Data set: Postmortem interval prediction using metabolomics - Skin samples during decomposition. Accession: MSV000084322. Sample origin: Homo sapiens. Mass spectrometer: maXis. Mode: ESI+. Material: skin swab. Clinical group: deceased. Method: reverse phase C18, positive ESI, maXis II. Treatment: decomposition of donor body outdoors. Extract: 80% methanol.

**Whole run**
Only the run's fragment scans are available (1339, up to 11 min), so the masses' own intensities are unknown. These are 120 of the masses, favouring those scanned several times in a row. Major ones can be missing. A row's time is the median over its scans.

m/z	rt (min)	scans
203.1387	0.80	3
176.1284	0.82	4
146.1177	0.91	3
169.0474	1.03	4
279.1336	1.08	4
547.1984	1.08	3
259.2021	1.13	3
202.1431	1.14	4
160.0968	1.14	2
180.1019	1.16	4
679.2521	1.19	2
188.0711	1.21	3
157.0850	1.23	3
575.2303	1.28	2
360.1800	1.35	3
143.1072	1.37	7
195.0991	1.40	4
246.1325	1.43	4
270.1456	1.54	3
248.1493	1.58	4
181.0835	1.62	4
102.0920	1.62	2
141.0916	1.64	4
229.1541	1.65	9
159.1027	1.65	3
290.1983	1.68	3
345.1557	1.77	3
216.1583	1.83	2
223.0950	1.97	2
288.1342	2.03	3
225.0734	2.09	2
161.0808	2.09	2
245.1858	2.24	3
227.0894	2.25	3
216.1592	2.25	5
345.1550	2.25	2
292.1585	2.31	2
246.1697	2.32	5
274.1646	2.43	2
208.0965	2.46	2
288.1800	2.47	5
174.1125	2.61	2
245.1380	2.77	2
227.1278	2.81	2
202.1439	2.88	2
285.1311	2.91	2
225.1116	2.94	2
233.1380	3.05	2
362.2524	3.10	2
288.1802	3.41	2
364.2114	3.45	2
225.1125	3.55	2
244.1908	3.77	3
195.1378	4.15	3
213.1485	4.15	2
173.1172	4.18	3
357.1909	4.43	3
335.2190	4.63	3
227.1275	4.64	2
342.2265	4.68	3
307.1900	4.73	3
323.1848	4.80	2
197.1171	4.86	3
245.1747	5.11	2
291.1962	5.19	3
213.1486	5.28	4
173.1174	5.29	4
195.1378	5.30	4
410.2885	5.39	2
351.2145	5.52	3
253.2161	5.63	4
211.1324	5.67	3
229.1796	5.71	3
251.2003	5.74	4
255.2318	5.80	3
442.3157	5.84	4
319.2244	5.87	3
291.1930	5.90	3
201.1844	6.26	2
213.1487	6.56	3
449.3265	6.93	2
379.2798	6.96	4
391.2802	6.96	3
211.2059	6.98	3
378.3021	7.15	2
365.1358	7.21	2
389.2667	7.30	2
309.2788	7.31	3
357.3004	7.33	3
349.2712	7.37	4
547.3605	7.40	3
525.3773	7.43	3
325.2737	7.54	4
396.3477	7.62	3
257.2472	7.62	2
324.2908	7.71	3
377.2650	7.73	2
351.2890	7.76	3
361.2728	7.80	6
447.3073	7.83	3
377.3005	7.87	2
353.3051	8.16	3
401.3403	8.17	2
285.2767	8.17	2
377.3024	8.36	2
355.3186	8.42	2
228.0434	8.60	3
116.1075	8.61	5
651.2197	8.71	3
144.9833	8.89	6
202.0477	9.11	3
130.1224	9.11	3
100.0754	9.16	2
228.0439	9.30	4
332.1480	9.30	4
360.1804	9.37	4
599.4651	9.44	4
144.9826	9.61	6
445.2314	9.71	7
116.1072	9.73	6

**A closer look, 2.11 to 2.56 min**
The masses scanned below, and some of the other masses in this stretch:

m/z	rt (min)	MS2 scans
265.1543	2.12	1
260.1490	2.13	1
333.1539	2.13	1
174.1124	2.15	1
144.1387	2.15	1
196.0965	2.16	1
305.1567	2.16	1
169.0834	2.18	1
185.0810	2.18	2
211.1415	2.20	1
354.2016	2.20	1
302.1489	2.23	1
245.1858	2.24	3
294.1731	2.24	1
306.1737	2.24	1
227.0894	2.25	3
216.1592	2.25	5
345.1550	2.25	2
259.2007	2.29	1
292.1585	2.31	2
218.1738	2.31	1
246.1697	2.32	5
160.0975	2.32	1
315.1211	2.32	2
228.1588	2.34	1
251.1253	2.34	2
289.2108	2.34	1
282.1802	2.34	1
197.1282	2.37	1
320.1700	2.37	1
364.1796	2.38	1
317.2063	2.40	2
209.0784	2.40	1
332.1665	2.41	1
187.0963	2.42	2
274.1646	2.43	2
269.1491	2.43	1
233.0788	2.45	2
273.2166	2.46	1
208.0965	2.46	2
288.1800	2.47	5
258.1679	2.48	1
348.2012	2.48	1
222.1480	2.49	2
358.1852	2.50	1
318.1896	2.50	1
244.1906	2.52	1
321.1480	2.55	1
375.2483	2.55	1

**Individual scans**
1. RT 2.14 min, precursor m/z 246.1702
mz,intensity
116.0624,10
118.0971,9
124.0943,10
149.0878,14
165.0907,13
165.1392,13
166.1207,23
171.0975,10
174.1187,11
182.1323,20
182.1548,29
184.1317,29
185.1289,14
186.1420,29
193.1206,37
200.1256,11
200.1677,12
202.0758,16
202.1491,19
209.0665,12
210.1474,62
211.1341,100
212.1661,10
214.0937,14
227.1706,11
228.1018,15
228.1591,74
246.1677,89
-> Tentative composition C12H24NO4+.
Fragment ions:
- 165.0907 C10H13O2+
- 182.1548 C11H20NO+ loss of CH2O2 + H2O
- 184.1317 C10H18NO2+ loss of C2H6O2
- 193.1206 C12H17O2+ loss of 2 H2O + NH3
- 210.1474 C12H20NO2+ loss of 2 H2O
- 211.1341 C12H19O3+ loss of H2O + NH3
- 228.1591 C12H22NO3+ loss of H2O
- 246.1677 C12H24NO4+ (precursor)

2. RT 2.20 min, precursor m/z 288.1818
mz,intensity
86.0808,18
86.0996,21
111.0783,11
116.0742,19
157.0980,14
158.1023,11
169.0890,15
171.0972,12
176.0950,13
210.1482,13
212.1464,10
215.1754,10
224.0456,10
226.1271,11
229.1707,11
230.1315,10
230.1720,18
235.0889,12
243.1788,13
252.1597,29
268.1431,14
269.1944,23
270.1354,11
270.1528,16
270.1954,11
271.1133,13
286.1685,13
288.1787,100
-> Tentative composition C14H26NO5+. A better scan would help confirm this.

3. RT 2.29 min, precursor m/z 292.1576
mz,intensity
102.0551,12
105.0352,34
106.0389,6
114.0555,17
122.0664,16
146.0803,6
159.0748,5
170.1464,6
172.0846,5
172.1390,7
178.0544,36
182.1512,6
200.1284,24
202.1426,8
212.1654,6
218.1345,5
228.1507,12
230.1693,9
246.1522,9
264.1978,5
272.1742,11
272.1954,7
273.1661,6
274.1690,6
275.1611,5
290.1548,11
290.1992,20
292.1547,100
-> Mass differences fit CH2O2 to 246.1522. By mass alone: 146.0803 C6H12NO3+, 114.0555 C5H8NO2+, 102.0551 C4H8NO2+. Ranked ion formulas (unconfirmed): C13H26NO4S+, score 0.24.

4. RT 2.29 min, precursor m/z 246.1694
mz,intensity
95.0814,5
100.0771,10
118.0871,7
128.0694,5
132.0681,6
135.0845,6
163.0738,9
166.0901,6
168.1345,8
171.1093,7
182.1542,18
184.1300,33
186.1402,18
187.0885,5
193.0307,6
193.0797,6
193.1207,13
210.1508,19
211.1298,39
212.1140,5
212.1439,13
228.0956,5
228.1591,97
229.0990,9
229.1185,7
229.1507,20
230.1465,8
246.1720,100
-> Tentative composition C12H24NO4+.
Fragment ions:
- 100.0771 C5H10NO+
- 118.0871 C5H12NO2+
- 128.0694 C6H10NO2+
- 182.1542 C11H20NO+ loss of CH2O2 + H2O
- 193.1207 C12H17O2+ loss of 2 H2O + NH3
- 210.1508 C12H20NO2+ loss of 2 H2O
- 228.1591 C12H22NO3+ loss of H2O
- 246.1720 C12H24NO4+ (precursor)

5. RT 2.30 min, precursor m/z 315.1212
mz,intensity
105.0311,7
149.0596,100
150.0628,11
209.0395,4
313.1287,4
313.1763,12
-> Likely Diethylene glycol dibenzoate, O=C(OCCOCCOC(=O)c1ccccc1)c1ccccc1 (C18H18O5, [M+H]+). A better scan would help confirm this.
Fragment ions:
- 149.0596 C9H9O2+ (*CCOC(=O)c1ccccc1)
Candidates for C18H18O5 [M+H]+, with the chance of each:
- Diethylene glycol dibenzoate, O=C(OCCOCCOC(=O)c1ccccc1)c1ccccc1 (87%)
- not listed (13%)

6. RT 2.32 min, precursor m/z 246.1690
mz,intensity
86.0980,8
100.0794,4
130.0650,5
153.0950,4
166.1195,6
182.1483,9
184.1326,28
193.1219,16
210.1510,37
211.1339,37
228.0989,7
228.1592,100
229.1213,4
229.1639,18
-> The ion is C12H24NO4+.
Fragment ions:
- 86.0980 C5H12N+
- 130.0650 C9H8N+
- 184.1326 C10H18NO2+ loss of C2H6O2
- 193.1219 C12H17O2+ loss of 2 H2O + NH3
- 210.1510 C12H20NO2+ loss of 2 H2O
- 211.1339 C12H19O3+ loss of H2O + NH3
- 228.1592 C12H22NO3+ loss of H2O

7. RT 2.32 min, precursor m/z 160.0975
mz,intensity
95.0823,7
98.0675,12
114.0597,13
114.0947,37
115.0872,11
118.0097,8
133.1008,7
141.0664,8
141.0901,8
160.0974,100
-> Tentative composition C7H14NO3+. A better scan would help confirm this.

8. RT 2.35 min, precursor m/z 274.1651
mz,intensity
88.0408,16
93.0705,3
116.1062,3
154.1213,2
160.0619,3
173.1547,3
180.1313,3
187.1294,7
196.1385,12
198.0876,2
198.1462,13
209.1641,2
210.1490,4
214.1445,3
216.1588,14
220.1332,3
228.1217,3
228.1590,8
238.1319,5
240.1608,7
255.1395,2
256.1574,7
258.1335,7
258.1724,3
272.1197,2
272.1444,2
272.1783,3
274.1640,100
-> Tentative composition C13H24NO5+. A better scan would help confirm this.

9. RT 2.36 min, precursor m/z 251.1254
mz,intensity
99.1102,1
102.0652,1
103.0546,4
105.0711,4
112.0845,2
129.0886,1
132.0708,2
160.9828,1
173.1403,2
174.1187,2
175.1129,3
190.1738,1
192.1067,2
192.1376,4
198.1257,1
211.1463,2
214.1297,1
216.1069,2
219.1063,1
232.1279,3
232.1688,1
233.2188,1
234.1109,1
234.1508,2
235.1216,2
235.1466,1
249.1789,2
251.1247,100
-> Tentative composition C12H20NaO4+. Another ion of the same compound would help confirm this.

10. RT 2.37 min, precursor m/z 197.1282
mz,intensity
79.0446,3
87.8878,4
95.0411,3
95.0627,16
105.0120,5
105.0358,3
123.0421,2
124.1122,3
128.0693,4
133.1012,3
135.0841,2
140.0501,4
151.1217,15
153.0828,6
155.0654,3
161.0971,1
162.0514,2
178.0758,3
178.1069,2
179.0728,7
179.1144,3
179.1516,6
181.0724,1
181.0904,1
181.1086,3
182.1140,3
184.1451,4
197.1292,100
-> Tentative composition C10H17N2O2+.

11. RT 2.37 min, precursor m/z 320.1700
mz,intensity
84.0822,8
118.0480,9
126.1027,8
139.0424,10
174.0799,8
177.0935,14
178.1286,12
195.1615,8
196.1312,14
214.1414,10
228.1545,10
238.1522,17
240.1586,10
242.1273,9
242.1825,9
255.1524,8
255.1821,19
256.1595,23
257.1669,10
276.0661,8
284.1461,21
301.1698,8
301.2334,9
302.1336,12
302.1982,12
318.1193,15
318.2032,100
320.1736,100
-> By mass alone: 84.0822 C5H10N+.

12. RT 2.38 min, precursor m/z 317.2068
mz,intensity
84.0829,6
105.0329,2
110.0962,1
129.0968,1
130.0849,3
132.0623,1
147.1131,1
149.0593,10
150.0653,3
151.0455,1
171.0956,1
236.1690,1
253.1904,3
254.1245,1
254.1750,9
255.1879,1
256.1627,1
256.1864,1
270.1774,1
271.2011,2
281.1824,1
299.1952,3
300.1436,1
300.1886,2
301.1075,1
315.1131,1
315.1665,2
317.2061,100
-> Tentative composition C15H29N2O5+.
Fragment ions:
- 105.0329 C7H5O+
- 110.0962 C7H12N+
- 130.0849 C6H12NO2+
- 147.1131 C6H15N2O2+
- 149.0593 C9H9O2+
- 253.1904 C14H25N2O2+ loss of CH2O2 + H2O
- 254.1750 C14H24NO3+ loss of CH5NO2
- 271.2011 C14H27N2O3+ loss of CH2O2
- 299.1952 C15H27N2O4+ loss of H2O
- 317.2061 C15H29N2O5+ (precursor)
Candidates for C15H28N2O5 [M+H]+, with the chance of each:
- 9-[[(5S)-5-amino-5-carboxypentyl]amino]-9-oxononanoic acid, NC(CCCCNC(=O)CCCCCCCC(=O)O)C(=O)O (29%)
- CCC(CC(CC)C(=O)NCCCCC(N)C(=O)O)C(=O)O (7%)
- 9-[[(1S)-5-amino-1-carboxypentyl]amino]-9-oxononanoic acid, NCCCCC(NC(=O)CCCCCCCC(=O)O)C(=O)O (in silico) (4%)
- not listed (60%)

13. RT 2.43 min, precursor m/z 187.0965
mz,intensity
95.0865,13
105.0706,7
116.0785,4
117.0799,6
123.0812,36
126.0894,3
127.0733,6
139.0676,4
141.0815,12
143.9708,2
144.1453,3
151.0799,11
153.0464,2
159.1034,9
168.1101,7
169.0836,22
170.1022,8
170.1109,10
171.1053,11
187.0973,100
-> The ion is C9H15O4+. A better scan would help confirm this.

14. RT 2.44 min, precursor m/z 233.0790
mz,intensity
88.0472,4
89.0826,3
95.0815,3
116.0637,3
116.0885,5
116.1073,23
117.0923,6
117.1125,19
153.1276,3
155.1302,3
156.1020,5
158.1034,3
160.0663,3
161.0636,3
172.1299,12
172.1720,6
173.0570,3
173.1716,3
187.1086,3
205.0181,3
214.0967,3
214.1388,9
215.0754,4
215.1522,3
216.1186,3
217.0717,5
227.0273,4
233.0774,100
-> Tentative composition C11H14NaO4+. A better scan would help confirm this.

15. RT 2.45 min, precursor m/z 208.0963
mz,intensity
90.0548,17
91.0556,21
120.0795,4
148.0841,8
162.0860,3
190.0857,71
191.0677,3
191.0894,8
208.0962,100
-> Likely phenylacetyl-beta-alanine, O=C(O)CCNC(=O)Cc1ccccc1 (C11H13NO3, [M+H]+). Likely class: Carboxylic acids and derivatives.
Fragment ions:
- 90.0548 C3H8NO2+
- 91.0556 C7H7+ benzyl/tropylium
- 120.0795 C8H10N+ loss of C3H4O3
- 190.0857 C11H12NO2+ loss of H2O
- 208.0962 C11H14NO3+ (precursor)
Candidates for C11H13NO3 [M+H]+, with the chance of each:
- phenylacetyl-beta-alanine, O=C(O)CCNC(=O)Cc1ccccc1 (74%)
- not listed (26%)

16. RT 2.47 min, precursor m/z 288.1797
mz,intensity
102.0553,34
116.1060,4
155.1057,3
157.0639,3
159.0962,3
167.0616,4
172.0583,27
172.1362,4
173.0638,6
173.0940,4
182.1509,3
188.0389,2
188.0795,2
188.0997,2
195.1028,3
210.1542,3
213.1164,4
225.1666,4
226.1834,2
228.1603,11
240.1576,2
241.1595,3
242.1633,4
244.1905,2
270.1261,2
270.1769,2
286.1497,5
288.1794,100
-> Tentative composition C14H26NO5+. A better scan would help confirm this.

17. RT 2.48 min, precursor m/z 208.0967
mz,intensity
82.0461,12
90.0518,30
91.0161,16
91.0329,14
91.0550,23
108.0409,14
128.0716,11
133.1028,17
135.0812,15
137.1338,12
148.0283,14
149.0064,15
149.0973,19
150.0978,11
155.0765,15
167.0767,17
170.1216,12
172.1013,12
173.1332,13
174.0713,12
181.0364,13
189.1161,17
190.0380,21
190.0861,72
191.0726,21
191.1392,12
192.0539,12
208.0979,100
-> The ion is C11H14NO3+.

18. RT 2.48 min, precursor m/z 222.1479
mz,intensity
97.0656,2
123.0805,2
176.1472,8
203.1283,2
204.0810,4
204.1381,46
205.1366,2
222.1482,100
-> The ion is C13H20NO2+.
Fragment ions:
- 97.0656 C6H9O+
- 123.0805 C8H11O+ loss of C5H9NO
- 204.1381 C13H18NO+ loss of H2O
- 222.1482 C13H20NO2+ (precursor)

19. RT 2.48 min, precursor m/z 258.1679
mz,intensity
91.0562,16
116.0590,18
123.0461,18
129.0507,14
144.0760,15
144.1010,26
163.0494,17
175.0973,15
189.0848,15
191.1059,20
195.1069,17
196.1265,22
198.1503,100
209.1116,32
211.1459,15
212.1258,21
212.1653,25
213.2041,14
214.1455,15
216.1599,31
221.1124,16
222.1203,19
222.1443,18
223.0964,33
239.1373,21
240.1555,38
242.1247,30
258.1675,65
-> Tentative composition C13H24NO4+.

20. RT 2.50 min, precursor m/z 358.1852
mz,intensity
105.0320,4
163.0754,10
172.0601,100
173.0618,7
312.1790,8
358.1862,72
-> Tentative composition C17H28NO7+.
Fragment ions:
- 105.0320 C7H5O+
- 163.0754 C10H11O2+
- 172.0601 C7H10NO4+
- 312.1790 C16H26NO5+ loss of CH2O2
- 358.1862 C17H28NO7+ (precursor)

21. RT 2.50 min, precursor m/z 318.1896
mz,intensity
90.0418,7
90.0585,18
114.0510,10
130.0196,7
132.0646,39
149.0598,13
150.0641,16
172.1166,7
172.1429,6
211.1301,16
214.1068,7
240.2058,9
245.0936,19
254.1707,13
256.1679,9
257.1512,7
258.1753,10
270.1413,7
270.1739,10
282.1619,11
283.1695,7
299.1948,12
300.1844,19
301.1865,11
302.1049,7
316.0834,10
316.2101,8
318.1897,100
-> By mass alone: 172.1429 C8H18N3O+, 132.0646 C5H10NO3+.

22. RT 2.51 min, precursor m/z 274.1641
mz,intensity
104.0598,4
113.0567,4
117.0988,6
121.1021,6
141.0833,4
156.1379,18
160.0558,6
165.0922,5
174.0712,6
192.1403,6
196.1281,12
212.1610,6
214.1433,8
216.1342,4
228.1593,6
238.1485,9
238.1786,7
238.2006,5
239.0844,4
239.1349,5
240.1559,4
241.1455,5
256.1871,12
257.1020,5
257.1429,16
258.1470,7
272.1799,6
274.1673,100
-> Tentative composition C13H24NO5+. A better scan would help confirm this.

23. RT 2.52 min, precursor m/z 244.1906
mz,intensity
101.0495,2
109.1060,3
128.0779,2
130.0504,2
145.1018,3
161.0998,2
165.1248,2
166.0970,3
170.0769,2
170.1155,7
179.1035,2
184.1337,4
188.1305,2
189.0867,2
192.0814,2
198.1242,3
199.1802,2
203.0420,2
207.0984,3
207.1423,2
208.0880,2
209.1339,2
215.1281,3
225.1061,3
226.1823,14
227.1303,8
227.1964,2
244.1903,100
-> Tentative composition C13H26NO3+.

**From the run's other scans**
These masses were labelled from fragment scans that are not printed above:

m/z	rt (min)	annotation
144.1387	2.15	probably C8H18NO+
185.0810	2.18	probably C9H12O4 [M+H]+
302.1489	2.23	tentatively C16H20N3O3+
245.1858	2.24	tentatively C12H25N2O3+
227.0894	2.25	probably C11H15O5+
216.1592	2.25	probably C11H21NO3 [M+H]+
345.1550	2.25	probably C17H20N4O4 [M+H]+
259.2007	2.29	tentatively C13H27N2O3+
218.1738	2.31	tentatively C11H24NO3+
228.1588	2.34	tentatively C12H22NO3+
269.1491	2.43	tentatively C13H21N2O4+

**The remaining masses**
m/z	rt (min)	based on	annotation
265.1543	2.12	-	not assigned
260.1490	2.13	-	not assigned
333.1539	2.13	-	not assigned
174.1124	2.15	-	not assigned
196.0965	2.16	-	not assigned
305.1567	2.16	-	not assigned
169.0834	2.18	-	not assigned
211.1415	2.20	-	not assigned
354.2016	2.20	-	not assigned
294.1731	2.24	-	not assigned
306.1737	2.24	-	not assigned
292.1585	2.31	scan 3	not assigned
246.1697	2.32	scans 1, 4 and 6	tentatively C12H24NO4+
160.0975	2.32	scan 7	tentatively C7H14NO3+
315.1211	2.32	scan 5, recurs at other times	likely Diethylene glycol dibenzoate, C18H18O5 [M+H]+, usually a lab contaminant (perhaps background, or a peak's tail)
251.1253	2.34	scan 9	tentatively C12H20NaO4+
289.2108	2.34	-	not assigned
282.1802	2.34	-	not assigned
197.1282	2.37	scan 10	tentatively C10H17N2O2+
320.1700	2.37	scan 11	not assigned
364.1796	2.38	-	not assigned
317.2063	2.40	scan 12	tentatively C15H29N2O5+
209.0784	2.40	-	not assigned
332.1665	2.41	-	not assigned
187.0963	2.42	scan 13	probably C9H15O4+
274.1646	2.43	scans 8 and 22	tentatively C13H24NO5+
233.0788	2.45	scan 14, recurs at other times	tentatively C11H14NaO4+ (perhaps background, or a peak's tail)
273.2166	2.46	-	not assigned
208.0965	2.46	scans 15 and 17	likely phenylacetyl-beta-alanine, C11H13NO3 [M+H]+
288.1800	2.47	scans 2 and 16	tentatively C14H26NO5+
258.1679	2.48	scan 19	tentatively C13H24NO4+
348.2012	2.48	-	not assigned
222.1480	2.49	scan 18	C13H20NO2+
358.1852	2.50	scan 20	tentatively C17H28NO7+
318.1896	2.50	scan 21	not assigned
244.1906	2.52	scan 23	tentatively C13H26NO3+
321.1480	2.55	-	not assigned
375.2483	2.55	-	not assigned